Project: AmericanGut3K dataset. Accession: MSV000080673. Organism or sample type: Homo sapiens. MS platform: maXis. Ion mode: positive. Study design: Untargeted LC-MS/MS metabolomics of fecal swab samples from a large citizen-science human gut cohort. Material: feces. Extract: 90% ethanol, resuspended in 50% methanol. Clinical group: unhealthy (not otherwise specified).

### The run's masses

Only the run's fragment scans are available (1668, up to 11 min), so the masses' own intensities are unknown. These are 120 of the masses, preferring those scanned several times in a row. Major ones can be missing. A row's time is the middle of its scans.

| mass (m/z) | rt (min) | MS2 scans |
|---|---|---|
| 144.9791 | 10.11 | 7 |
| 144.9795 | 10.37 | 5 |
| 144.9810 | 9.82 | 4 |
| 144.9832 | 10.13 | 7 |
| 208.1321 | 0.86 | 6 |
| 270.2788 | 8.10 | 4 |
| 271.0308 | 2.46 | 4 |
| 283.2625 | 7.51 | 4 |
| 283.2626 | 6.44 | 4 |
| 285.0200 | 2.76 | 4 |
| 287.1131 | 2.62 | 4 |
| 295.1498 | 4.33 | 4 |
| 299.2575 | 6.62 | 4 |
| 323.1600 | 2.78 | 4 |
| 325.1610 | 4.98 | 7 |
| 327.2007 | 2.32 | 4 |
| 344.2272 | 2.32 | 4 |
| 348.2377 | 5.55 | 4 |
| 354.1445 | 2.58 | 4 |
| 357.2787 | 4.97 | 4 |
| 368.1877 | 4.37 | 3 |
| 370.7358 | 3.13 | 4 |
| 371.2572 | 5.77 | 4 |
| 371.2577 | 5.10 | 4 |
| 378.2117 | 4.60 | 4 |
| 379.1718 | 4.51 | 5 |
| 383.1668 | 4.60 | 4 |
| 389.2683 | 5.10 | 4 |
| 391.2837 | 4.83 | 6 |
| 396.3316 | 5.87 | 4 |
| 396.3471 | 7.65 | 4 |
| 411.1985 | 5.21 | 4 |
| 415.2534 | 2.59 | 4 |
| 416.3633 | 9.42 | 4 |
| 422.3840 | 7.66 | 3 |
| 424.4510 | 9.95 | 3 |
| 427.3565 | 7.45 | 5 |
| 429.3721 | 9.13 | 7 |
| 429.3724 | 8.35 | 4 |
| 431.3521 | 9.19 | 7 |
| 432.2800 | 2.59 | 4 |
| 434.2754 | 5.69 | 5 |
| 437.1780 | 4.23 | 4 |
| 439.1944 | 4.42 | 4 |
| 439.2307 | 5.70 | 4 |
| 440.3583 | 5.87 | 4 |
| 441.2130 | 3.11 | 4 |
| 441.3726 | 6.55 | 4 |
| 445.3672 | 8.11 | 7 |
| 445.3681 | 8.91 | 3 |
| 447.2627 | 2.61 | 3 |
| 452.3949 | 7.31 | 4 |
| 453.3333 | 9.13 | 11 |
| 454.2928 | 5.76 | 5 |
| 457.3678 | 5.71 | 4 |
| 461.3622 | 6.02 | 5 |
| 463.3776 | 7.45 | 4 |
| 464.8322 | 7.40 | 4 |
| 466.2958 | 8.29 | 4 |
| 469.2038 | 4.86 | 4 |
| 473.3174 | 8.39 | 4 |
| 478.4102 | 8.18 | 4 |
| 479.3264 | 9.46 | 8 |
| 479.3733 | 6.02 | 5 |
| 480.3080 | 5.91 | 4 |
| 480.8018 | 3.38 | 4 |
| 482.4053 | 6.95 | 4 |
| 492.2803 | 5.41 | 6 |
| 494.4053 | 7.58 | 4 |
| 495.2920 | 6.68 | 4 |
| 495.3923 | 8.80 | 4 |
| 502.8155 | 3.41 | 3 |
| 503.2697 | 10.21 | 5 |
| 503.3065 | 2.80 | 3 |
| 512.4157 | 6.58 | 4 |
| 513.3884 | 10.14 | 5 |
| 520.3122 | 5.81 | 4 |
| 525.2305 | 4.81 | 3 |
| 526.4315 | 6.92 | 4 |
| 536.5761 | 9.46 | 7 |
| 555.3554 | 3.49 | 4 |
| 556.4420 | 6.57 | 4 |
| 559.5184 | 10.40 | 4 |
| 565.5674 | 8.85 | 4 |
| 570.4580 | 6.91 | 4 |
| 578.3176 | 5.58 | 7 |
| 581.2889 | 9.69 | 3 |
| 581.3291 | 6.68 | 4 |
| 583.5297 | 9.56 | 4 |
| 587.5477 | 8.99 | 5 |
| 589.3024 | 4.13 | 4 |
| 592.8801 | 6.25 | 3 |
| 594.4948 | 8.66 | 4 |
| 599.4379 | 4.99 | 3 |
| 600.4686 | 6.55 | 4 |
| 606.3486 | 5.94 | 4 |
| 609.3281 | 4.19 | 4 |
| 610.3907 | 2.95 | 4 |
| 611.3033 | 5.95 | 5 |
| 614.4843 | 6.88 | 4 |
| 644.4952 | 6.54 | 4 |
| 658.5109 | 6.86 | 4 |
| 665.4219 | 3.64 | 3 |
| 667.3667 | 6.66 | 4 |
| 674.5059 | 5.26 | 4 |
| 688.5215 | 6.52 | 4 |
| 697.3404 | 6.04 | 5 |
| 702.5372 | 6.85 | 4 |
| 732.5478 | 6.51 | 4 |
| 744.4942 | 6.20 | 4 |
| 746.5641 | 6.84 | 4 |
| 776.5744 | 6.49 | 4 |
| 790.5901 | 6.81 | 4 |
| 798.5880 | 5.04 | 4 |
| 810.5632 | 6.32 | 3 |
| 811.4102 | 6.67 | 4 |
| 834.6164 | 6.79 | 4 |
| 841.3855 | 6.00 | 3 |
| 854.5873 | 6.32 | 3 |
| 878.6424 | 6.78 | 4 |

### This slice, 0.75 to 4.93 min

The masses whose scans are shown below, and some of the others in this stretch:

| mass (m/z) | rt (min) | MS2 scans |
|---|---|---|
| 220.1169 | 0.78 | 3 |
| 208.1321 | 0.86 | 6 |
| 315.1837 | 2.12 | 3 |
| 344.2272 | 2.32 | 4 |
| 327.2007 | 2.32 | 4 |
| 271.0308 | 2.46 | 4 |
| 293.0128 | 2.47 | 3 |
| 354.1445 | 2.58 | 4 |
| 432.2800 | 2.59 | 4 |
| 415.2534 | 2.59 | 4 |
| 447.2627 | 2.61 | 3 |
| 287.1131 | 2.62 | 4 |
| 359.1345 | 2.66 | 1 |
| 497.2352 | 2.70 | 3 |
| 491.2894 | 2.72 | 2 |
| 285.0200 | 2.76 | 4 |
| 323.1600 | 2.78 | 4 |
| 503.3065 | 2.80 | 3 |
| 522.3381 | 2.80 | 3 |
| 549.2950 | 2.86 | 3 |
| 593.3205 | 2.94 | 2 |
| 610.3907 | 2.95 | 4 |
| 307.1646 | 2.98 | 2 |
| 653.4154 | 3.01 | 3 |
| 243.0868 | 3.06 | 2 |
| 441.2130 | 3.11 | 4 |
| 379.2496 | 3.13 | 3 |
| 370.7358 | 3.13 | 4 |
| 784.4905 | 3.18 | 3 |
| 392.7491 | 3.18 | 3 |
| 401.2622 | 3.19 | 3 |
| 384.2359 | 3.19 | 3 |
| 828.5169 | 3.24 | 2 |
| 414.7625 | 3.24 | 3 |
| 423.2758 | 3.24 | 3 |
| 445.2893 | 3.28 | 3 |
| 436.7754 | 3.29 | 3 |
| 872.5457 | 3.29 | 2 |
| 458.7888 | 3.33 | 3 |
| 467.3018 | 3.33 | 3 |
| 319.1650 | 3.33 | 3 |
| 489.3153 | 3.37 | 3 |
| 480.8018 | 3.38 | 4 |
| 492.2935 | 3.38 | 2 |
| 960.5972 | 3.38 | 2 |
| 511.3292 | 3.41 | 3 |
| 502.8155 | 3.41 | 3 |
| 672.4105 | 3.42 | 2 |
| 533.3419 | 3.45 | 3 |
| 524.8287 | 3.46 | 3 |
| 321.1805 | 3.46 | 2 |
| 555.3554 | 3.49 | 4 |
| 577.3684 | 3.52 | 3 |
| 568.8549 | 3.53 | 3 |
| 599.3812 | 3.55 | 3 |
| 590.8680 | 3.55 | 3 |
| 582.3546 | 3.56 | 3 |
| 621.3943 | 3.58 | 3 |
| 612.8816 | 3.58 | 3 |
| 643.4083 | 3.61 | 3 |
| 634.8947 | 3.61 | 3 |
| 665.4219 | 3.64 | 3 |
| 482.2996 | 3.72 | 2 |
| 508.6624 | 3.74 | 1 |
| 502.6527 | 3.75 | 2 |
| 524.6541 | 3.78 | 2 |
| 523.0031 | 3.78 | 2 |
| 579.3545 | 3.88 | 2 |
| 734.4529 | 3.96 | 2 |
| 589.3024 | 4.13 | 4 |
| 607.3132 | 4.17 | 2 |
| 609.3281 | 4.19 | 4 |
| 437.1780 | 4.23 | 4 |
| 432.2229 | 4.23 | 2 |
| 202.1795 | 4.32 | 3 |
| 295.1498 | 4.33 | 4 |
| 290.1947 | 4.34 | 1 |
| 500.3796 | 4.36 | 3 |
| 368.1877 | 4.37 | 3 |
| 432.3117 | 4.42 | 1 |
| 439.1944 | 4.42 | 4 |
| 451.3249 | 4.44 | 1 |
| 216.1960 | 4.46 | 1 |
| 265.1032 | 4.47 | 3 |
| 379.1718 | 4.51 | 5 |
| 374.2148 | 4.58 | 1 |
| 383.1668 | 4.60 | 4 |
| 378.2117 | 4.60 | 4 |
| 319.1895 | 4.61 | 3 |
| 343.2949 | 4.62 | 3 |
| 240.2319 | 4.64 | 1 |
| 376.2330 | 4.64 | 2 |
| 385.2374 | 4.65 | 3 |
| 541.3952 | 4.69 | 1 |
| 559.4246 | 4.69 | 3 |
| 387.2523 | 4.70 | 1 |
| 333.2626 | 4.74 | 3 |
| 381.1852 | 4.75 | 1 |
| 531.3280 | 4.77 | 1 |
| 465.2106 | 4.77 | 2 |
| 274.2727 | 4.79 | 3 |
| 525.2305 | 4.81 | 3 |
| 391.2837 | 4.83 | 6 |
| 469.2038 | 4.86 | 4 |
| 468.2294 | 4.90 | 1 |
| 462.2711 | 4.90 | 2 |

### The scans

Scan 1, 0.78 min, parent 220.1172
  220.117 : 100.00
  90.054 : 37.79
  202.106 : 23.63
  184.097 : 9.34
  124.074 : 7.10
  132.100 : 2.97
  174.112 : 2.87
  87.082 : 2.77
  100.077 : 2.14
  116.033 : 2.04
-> [M+H]+, C9H17NO5, CC(C)(CO)C(O)C(=O)NCCC(=O)O, pantothenic acid [level 2]. Class: Organic oxygen compounds > Organooxygen compounds.
Assigned peaks:
90.054 C3H8NO2+
116.033 C4H6NO3+
174.112 C8H16NO3+ loss of CH2O2
184.097 C9H14NO3+ loss of 2 H2O
202.106 C9H16NO4+ loss of H2O
220.117 C9H18NO5+ precursor

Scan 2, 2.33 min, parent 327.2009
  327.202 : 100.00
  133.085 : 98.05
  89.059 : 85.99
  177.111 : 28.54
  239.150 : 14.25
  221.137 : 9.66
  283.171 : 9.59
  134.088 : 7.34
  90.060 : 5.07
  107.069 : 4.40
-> [M+H]+ of C14H30O8: heptaethylene glycol, OCCOCCOCCOCCOCCOCCOCCO. This scan alone may not settle the call.
Assigned peaks:
89.059 C4H9O2+
133.085 C6H13O3+
221.137 C10H21O5+
239.150 C10H23O6+ loss of C4H8O2
327.202 C14H31O8+ precursor
Candidates for C14H30O8 [M+H]+, with the chance of each:
heptaethylene glycol, OCCOCCOCCOCCOCCOCCOCCO 0.92
other 0.08

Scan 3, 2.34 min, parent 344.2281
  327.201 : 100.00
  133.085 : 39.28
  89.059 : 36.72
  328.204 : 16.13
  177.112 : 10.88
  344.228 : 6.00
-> Elutes with scan 2, and the two masses fit one molecule, C14H30O8, as [M+H]+ there and [M+NH4]+ here. [M+NH4]+ of C14H30O8: heptaethylene glycol, OCCOCCOCCOCCOCCOCCOCCO. Likely class: Organooxygen compounds.
Assigned peaks:
89.059 C4H9O2+
133.085 C6H13O3+
327.201 C14H31O8+ loss of NH3
344.228 C14H34NO8+ precursor
Candidates for C14H30O8 [M+NH4]+, with the chance of each:
heptaethylene glycol, OCCOCCOCCOCCOCCOCCOCCO 0.97
other 0.03

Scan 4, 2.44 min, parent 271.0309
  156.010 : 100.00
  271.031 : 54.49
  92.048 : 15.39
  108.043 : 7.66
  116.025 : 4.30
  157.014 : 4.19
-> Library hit: sulfamethizole; C9H10N4O2S2; [M+H]+; Cc1nnc(NS(=O)(=O)c2ccc(N)cc2)s1. Compound class: Benzenoids > Benzene and substituted derivatives.
Assigned peaks:
92.048 C6H6N+
156.010 C6H6NO2S+
271.031 C9H11N4O2S2+ precursor

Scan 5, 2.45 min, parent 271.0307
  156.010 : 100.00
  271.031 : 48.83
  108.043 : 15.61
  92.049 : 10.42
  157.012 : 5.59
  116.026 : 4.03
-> Neutral formula C9H10N4O2S2 ([M+H]+); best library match sulfamethizole, SMILES Cc1nnc(NS(=O)(=O)c2ccc(N)cc2)s1.
Assigned peaks:
92.049 C6H6N+
108.043 C4H4N4+•
156.010 C6H6NO2S+
271.031 C9H11N4O2S2+ precursor

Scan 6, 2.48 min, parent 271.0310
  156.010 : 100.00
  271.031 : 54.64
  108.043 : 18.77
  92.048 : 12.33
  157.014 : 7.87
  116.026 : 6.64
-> Putatively sulfamethizole (C9H10N4O2S2, [M+H]+): S(=O)(=O)(Nc1nnc(C)s1)c1ccc(N)cc1.
Assigned peaks:
108.043 C4H4N4+•
156.010 C4H4N4OS+•
271.031 C9H11N4O2S2+ precursor

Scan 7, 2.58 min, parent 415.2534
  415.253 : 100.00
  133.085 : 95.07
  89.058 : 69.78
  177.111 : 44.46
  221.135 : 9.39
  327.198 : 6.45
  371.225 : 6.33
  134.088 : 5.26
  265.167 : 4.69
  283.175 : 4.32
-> Putatively Nonaethylene glycol (C18H38O10, [M+H]+): C(COCCOCCOCCOCCOCCO)OCCOCCOCCO.
Assigned peaks:
133.085 C6H13O3+
283.175 C12H27O7+
371.225 C16H35O9+ loss of C2H4O
415.253 C18H39O10+ precursor

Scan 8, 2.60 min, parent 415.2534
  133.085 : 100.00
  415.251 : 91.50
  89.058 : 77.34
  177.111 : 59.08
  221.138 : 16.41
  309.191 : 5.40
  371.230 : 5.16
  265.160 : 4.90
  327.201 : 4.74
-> [M+H]+ of Nonaethylene glycol (C18H38O10); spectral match. OCCOCCOCCOCCOCCOCCOCCOCCOCCO. Class: Organic oxygen compounds / Organooxygen compounds.
Assigned peaks:
133.085 C6H13O3+
221.138 C10H21O5+
309.191 C14H29O7+
327.201 C14H31O8+ loss of C4H8O2
415.251 C18H39O10+ precursor

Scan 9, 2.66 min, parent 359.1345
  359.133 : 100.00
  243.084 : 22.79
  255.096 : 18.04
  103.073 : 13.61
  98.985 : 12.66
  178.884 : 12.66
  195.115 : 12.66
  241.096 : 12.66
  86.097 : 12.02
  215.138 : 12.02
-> Best ion formula, uncertain: C17H19N4O5+. Another ion of the same compound would help confirm this.

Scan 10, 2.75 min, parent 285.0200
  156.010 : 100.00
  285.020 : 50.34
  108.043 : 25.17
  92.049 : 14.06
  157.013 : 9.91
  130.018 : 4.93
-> [M+H]+ of Sulfachloropyridazine (C10H9ClN4O2S); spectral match. Nc1ccc(S(=O)(=O)Nc2ccc(Cl)nn2)cc1 Could also be Sulfaclozine (Nc1ccc(S(=O)(=O)Nc2cncc(Cl)n2)cc1).
Assigned peaks:
92.049 C6H6N+
108.043 C4H4N4+•
156.010 C6H6NO2S+
285.020 C10H10ClN4O2S+ precursor

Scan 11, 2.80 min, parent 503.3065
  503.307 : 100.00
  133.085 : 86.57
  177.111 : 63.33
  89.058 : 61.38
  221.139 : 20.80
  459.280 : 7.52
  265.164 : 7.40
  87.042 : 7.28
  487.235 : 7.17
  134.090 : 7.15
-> [M+H]+ of C22H46O12: undecaethylene glycol, OCCOCCOCCOCCOCCOCCOCCOCCOCCOCCOCCO.
Assigned peaks:
133.085 C6H13O3+
221.139 C10H21O5+
265.164 C12H25O6+
459.280 C20H43O11+ loss of C2H4O
503.307 C22H47O12+ precursor
Candidates for C22H46O12 [M+H]+, with the chance of each:
undecaethylene glycol, OCCOCCOCCOCCOCCOCCOCCOCCOCCOCCOCCO 0.95
other 0.05

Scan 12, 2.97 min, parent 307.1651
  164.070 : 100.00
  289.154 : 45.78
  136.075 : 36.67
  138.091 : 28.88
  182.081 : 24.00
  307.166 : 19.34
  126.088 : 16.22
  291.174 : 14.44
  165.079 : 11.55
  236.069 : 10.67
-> Composition C16H23N2O4+; not identified further.
Assigned peaks:
136.075 C8H10NO+
138.091 C8H12NO+
164.070 C9H10NO2+
165.079 C9H11NO2+•
182.081 C9H12NO3+
289.154 C16H21N2O3+ loss of H2O
307.166 C16H23N2O4+ precursor

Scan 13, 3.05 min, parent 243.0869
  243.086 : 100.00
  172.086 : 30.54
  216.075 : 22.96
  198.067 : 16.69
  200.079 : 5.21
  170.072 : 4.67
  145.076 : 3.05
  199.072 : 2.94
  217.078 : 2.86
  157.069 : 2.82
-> lumichrome, C12H10N4O2, [M+H]+, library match (level 2). SMILES Cc1cc2nc3[nH]c(=O)[nH]c(=O)c3nc2cc1C.
Assigned peaks:
145.076 C9H9N2+ loss of C3H2N2O2
170.072 C10H8N3+ loss of C2H3NO2
172.086 C10H10N3+ loss of C2HNO2
216.075 C11H10N3O2+ loss of HCN
243.086 C12H11N4O2+ precursor

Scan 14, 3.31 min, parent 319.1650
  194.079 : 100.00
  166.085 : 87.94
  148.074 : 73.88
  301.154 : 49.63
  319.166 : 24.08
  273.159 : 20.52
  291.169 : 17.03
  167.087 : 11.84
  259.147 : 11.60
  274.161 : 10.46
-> C17H23N2O4+; most likely C17H22N2O4 as [M+H]+. No structure assigned.
Assigned peaks:
166.085 C9H12NO2+
194.079 C10H12NO3+
273.159 C16H21N2O2+ loss of CH2O2
291.169 C16H23N2O3+ loss of CO
301.154 C17H21N2O3+ loss of H2O
319.166 C17H23N2O4+ precursor

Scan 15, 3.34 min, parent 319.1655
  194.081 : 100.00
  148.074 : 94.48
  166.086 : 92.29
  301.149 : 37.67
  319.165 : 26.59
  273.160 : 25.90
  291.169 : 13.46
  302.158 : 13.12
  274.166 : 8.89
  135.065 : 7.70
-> C17H23N2O4+; most likely C17H22N2O4 as [M+H]+. No structure assigned.
Assigned peaks:
135.065 C5H11O4+
166.086 C9H12NO2+
194.081 C10H12NO3+
273.160 C16H21N2O2+ loss of CH2O2
291.169 C16H23N2O3+ loss of CO
319.165 C17H23N2O4+ precursor

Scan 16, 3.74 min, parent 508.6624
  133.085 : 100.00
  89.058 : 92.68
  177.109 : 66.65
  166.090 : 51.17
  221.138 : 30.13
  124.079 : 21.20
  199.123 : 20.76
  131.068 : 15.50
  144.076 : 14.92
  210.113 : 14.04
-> Small ions: 144.076 C5H10N3O2+. No confident formula. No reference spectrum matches.

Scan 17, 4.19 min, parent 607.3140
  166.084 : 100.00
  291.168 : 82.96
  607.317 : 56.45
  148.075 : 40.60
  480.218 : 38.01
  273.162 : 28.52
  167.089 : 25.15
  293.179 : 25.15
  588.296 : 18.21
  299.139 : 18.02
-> Level 4: C31H39FN8O4 | [M+H]+.
Assigned peaks:
480.218 C29H27FN5O+
588.296 C31H37FN8O3+•
607.317 C31H40FN8O4+ precursor

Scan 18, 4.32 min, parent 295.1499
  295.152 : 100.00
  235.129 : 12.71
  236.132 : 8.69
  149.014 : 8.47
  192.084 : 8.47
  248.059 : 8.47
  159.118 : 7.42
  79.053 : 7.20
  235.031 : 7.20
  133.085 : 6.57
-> Best ion formula, uncertain: C14H24NaO5+. This scan alone may not settle the call.

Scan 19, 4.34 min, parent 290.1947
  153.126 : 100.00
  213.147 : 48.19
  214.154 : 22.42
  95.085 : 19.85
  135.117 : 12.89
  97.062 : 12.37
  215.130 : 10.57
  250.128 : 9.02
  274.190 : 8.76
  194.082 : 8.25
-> Best ion formula, uncertain: C14H28NO5+. This scan alone may not settle the call. Much of the strong signal is not assigned to this ion.

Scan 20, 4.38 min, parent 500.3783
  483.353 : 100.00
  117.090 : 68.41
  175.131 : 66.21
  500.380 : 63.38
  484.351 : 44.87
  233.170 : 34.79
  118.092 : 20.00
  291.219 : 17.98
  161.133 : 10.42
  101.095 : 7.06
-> [M+NH4]+ of C24H50O9; probably PPG (8), CC(O)COC(C)COC(C)COC(C)COC(C)COC(C)COC(C)COC(C)CO or a near isomer.

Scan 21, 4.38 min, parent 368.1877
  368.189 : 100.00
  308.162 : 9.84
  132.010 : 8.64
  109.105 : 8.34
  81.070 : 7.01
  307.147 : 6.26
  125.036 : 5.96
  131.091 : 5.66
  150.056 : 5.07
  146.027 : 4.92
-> Best ion formula, uncertain: C19H30NO4S+. This scan alone may not settle the call.

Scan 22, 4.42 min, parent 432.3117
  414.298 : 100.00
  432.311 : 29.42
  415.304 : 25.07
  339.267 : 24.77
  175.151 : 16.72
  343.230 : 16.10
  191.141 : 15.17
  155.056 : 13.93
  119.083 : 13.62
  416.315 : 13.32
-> Composition C26H42NO4+; not identified further.

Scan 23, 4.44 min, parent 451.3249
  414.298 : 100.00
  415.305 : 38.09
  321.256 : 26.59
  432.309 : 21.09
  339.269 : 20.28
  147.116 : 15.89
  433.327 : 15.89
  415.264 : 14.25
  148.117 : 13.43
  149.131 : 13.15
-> No confident formula. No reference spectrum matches.

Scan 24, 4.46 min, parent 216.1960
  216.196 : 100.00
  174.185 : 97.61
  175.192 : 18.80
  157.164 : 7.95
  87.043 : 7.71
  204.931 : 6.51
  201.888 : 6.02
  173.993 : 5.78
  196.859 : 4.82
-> C12H26NO2+; most likely C12H25NO2 as [M+H]+. No structure assigned. This scan alone may not settle the call.
Assigned peaks:
174.185 C10H24NO+ loss of C2H2O
216.196 C12H26NO2+ precursor
Candidates for C12H25NO2 [M+H]+, with the chance of each:
CC(=O)NCCCCCCCCCCO (in silico) 0.09
CCCCCCCCN(CCO)C(C)=O (in silico) 0.05
other 0.86

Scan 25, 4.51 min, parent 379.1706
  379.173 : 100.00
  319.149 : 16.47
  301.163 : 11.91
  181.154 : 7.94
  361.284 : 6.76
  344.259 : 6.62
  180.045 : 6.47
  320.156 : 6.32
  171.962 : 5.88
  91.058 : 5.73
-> Composition C18H28NaO7+; not identified further. This scan alone may not settle the call.

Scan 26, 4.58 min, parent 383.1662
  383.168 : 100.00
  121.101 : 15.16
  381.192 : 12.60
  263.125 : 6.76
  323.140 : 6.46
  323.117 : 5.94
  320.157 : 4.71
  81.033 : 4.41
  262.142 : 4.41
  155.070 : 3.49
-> Best ion formula, uncertain: C17H28NaO8+. This scan alone may not settle the call.

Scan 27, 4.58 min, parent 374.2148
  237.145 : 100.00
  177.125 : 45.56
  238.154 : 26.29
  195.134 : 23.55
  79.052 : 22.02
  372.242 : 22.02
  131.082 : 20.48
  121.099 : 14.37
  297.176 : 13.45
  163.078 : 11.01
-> Best ion formula, uncertain: C18H32NO7+. This scan alone may not settle the call. Much of the strong signal is not assigned to this ion.

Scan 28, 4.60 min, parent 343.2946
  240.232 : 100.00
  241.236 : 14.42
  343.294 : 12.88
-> Composition C19H39N2O3+; not identified further. Likely class: Carboxylic acids and derivatives.
Assigned peaks:
240.232 C15H30NO+
343.294 C19H39N2O3+ precursor

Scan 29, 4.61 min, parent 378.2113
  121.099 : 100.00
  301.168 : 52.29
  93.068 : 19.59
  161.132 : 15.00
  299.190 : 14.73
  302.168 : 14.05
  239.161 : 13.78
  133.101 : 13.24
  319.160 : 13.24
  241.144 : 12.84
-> Best ion formula, uncertain: C17H32NO8+. This scan alone may not settle the call. Much of the strong signal is not assigned to this ion.

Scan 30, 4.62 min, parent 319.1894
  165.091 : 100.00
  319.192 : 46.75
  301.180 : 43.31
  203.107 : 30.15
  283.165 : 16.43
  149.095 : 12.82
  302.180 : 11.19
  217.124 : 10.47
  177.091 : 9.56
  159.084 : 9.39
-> C19H27O4+; most likely C19H26O4 as [M+H]+. No structure assigned.
Assigned peaks:
149.095 C10H13O+
165.091 C10H13O2+
177.091 C11H13O2+
203.107 C13H15O2+
301.180 C19H25O3+ loss of H2O
319.192 C19H27O4+ precursor

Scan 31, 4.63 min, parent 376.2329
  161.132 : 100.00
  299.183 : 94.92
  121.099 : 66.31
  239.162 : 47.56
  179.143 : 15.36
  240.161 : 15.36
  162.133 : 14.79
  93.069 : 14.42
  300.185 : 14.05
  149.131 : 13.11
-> C18H34NO7+; most likely C18H30O7 as [M+NH4]+. No structure assigned. This scan alone may not settle the call.
Assigned peaks:
93.069 C7H9+
149.131 C11H17+
161.132 C12H17+
179.143 C12H19O+
299.183 C16H27O5+ loss of C2H7NO2

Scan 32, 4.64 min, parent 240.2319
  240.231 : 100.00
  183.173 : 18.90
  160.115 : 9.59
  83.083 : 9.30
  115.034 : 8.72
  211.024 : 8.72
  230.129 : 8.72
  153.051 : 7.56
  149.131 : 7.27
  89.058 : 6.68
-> Best ion formula, uncertain: C15H30NO+. May be an in-source fragment.

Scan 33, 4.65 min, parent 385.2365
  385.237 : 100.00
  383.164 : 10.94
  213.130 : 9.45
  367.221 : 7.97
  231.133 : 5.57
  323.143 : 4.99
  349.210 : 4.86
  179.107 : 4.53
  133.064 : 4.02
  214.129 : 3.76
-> Best ion formula, uncertain: C24H33O4+.

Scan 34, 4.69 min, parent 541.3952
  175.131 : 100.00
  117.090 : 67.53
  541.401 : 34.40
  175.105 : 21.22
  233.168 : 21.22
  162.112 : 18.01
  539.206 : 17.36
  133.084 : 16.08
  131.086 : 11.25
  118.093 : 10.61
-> Composition C27H57O10+; not identified further. This scan alone may not settle the call. Much of the strong signal is not assigned to this ion.

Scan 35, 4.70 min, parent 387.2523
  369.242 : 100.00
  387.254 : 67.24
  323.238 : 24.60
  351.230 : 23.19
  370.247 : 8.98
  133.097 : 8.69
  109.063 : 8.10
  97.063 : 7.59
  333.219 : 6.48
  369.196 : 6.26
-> C24H35O4+; most likely C24H34O4 as [M+H]+. No structure assigned. Likely class: Steroids and steroid derivatives. This scan alone may not settle the call.
Assigned peaks:
323.238 C23H31O+ loss of CH2O2 + H2O
333.219 C24H29O+ loss of 3 H2O
351.230 C24H31O2+ loss of 2 H2O
369.242 C24H33O3+ loss of H2O
387.254 C24H35O4+ precursor
Candidates for C24H34O4 [M+H]+, with the chance of each:
3,12-Dioxochol-4-en-24-oic Acid, CC(CCC(=O)O)C1CCC2C3CCC4=CC(=O)CCC4(C)C3CC(=O)C12C 0.15
1,7-Dioxo-5beta-chol-2-en-24-oic acid, CC(CCC(=O)O)C1CCC2C3C(=O)CC4CC=CC(=O)C4(C)C3CCC12C 0.08
7alpha-Hydroxy-3-oxochola-1,4-dien-24-oic Acid, CC(CCC(=O)O)C1CCC2C3C(O)CC4=CC(=O)C=CC4(C)C3CCC12C 0.03
other 0.74

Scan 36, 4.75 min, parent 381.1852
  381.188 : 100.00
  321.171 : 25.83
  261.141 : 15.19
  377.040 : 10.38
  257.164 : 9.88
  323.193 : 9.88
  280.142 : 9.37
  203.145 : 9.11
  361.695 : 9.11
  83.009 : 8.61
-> No confident formula. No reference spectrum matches.

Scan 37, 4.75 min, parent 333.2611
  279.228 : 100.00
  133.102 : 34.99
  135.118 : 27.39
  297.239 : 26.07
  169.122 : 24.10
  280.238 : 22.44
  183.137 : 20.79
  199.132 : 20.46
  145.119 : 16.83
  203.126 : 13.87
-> Composition C18H37O5+; not identified further. This scan alone may not settle the call.

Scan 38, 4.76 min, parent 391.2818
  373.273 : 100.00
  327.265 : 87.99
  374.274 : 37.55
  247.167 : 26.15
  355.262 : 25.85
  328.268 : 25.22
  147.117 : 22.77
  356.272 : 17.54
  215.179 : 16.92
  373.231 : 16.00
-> Composition C24H39O4+; not identified further. This scan alone may not settle the call.

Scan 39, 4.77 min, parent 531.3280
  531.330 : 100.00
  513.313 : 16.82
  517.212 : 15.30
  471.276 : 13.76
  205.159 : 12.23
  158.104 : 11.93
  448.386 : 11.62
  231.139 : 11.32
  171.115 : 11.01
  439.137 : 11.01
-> Best ion formula, uncertain: C29H48NaO7+. Another ion of the same compound would help confirm this.

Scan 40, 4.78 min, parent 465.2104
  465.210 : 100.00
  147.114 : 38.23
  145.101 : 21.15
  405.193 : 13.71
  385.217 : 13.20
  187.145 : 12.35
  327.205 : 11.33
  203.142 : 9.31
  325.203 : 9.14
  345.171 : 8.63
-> Best ion formula, uncertain: C22H34NaO9+. This scan alone may not settle the call.

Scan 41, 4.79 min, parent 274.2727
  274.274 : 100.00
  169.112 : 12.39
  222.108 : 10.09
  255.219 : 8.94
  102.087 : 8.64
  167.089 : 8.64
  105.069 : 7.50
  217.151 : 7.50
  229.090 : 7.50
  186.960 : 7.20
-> Best ion formula, uncertain: C16H36NO2+. This scan alone may not settle the call.

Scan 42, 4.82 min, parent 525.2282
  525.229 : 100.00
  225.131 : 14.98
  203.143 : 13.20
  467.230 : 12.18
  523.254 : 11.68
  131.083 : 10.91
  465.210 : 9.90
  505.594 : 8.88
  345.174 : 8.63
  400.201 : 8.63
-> Best ion formula, uncertain: C24H38NaO11+. This scan alone may not settle the call.

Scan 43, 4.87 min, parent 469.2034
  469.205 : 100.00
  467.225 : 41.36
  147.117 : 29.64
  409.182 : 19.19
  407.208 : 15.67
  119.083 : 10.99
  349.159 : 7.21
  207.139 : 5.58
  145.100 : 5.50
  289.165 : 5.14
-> Best ion formula, uncertain: C21H34NaO10+. This scan alone may not settle the call.

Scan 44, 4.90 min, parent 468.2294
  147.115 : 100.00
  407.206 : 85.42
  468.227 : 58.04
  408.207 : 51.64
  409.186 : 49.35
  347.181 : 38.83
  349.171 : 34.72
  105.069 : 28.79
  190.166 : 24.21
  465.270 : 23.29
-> Losses from the precursor: C2H4O2 to 408.207. No confident formula. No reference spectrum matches.

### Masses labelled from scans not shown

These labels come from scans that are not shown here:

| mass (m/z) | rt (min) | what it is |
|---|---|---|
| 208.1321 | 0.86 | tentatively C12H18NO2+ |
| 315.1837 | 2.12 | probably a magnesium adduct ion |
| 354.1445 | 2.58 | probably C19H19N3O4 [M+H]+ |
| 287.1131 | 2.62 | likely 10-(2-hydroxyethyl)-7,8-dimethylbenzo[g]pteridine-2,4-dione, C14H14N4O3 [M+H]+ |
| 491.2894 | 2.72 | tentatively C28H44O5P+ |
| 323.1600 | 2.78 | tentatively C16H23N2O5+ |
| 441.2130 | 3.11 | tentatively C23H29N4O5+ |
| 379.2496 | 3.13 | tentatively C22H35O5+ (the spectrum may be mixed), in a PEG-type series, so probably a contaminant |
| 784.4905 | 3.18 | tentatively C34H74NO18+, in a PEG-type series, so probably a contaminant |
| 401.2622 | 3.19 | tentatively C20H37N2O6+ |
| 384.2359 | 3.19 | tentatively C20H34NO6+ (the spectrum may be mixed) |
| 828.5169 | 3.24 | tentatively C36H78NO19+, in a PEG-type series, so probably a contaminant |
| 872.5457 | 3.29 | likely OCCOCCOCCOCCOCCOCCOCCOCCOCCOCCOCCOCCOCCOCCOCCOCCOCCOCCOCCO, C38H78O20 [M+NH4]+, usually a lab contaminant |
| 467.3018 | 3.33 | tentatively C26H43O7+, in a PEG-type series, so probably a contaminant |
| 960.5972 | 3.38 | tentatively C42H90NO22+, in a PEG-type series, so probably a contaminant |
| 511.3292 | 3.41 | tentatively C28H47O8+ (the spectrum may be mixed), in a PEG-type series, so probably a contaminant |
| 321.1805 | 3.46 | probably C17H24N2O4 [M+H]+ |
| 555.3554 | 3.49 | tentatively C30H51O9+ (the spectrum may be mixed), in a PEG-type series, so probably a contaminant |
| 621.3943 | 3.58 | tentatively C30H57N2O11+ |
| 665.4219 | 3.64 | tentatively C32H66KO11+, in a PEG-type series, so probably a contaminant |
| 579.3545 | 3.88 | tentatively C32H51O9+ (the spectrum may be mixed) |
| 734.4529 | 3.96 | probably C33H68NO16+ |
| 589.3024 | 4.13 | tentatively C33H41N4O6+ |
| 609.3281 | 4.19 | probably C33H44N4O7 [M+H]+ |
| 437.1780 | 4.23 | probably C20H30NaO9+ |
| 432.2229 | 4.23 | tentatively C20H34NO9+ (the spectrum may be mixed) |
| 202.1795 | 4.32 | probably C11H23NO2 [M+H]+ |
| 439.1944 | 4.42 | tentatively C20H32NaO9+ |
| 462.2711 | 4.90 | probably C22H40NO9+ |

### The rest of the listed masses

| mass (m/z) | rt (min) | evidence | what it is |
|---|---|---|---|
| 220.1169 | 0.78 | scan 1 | putatively pantothenic acid, C9H17NO5 [M+H]+ |
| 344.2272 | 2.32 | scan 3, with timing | probably [M+NH4]+ of the molecule that gives 327.2007 (likely heptaethylene glycol), usually a lab contaminant |
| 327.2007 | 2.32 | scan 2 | likely heptaethylene glycol, C14H30O8 [M+H]+, usually a lab contaminant |
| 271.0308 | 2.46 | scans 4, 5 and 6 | putatively sulfamethizole, C9H10N4O2S2 [M+H]+, often an added standard |
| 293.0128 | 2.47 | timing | probably [M+Na]+ of the molecule that gives 271.0308 (putatively sulfamethizole), often an added standard |
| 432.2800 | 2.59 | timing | probably [M+NH4]+ of the molecule that gives 415.2534 (putatively Nonaethylene glycol), usually a lab contaminant |
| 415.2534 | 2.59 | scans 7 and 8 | putatively Nonaethylene glycol, C18H38O10 [M+H]+, usually a lab contaminant |
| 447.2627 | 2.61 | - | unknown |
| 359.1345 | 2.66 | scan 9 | tentatively C17H19N4O5+ |
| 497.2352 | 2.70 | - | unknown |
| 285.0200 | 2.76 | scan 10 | putatively Sulfachloropyridazine or an isomer, C10H9ClN4O2S [M+H]+, often an added standard |
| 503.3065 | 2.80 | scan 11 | undecaethylene glycol, C22H46O12 [M+H]+, usually a lab contaminant |
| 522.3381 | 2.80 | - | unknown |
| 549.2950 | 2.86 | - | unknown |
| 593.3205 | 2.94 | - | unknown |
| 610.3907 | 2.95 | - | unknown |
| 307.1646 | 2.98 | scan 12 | C16H23N2O4+ |
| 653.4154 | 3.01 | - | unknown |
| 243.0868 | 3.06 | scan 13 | putatively lumichrome, C12H10N4O2 [M+H]+ |
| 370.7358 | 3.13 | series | likely a PEG-type polymer or detergent, in a series with steps of C2H4O |
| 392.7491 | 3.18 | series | likely a PEG-type polymer or detergent, in a series with steps of C2H4O |
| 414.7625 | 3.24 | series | likely a PEG-type polymer or detergent, in a series with steps of C2H4O |
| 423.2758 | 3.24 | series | likely a PEG-type polymer or detergent, in a series with steps of C2H4O |
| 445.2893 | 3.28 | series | likely a PEG-type polymer or detergent, in a series with steps of C2H4O |
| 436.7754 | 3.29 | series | likely a PEG-type polymer or detergent, in a series with steps of C2H4O |
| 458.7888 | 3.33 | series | likely a PEG-type polymer or detergent, in a series with steps of C2H4O |
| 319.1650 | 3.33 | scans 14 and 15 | probably C17H22N2O4 [M+H]+ |
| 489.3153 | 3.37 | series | likely a PEG-type polymer or detergent, in a series with steps of C2H4O |
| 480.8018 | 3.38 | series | likely a PEG-type polymer or detergent, in a series with steps of C2H4O |
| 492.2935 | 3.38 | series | likely a PEG-type polymer or detergent, in a series with steps of C2H4O |
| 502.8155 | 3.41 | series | likely a PEG-type polymer or detergent, in a series with steps of C2H4O |
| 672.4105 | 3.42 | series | likely a PEG-type polymer or detergent, in a series with steps of C2H4O |
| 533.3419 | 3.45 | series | likely a PEG-type polymer or detergent, in a series with steps of C2H4O |
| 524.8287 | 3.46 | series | likely a PEG-type polymer or detergent, in a series with steps of C2H4O |
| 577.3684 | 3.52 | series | likely a PEG-type polymer or detergent, in a series with steps of C2H4O |
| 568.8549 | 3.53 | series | likely a PEG-type polymer or detergent, in a series with steps of C2H4O |
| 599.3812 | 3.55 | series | likely a PEG-type polymer or detergent, in a series with steps of C2H4O |
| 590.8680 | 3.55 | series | likely a PEG-type polymer or detergent, in a series with steps of C2H4O |
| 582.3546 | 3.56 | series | likely a PEG-type polymer or detergent, in a series with steps of C2H4O |
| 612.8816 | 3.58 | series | likely a PEG-type polymer or detergent, in a series with steps of C2H4O |
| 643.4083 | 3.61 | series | likely a PEG-type polymer or detergent, in a series with steps of C2H4O |
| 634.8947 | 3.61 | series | likely a PEG-type polymer or detergent, in a series with steps of C2H4O |
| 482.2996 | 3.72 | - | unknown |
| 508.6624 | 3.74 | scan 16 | unknown |
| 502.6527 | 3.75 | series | likely a PEG-type polymer or detergent, in a series with steps of C2H4O |
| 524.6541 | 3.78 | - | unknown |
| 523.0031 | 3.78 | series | likely a PEG-type polymer or detergent, in a series with steps of C2H4O |
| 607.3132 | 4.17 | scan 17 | probably C31H39FN8O4 [M+H]+ |
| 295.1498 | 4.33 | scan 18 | tentatively C14H24NaO5+ |
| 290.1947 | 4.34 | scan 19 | tentatively C14H28NO5+ (the spectrum may be mixed) |
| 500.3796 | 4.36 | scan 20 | likely PPG (8) or an isomer, C24H50O9 [M+NH4]+, usually a lab contaminant |
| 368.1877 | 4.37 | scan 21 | tentatively C19H30NO4S+ |
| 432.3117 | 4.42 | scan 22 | probably C26H42NO4+ |
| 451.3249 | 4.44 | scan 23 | unknown |
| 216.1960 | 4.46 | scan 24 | probably C12H25NO2 [M+H]+ |
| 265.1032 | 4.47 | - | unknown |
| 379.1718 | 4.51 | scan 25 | probably C18H28NaO7+ |
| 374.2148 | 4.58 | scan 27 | tentatively C18H32NO7+ (the spectrum may be mixed) |
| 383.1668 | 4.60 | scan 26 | tentatively C17H28NaO8+ |
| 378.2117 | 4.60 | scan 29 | tentatively C17H32NO8+ (the spectrum may be mixed) |
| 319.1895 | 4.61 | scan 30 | probably C19H26O4 [M+H]+ |
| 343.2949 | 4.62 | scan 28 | C19H39N2O3+ |
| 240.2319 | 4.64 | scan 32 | tentatively C15H30NO+ |
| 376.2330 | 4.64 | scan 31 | probably C18H30O7 [M+NH4]+ |
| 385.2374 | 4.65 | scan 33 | tentatively C24H33O4+ |
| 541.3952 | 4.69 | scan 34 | probably C27H57O10+ (the spectrum may be mixed) |
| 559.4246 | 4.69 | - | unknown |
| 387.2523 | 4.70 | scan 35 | probably C24H34O4 [M+H]+ |
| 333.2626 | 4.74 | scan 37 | probably C18H37O5+ |
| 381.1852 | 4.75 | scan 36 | unknown |
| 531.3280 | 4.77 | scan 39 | tentatively C29H48NaO7+ |
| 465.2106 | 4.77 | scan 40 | tentatively C22H34NaO9+ |
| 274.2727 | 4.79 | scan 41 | tentatively C16H36NO2+ |
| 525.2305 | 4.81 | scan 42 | tentatively C24H38NaO11+ |
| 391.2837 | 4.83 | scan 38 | probably C24H39O4+ |
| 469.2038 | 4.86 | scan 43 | tentatively C21H34NaO10+ |
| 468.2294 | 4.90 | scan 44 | unknown |

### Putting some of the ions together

- At 2.32 min, 2 masses probably come from one molecule, likely heptaethylene glycol (C14H30O8), usually a lab contaminant: 327.2007 [M+H]+ and 344.2272 [M+NH4]+.
- At 2.46 min, 2 masses probably come from one molecule, putatively sulfamethizole (C9H10N4O2S2), often an added standard: 271.0308 [M+H]+ and 293.0128 [M+Na]+.
- At 2.59 min, 2 masses probably come from one molecule, putatively Nonaethylene glycol (C18H38O10), usually a lab contaminant: 415.2534 [M+H]+ and 432.2800 [M+NH4]+.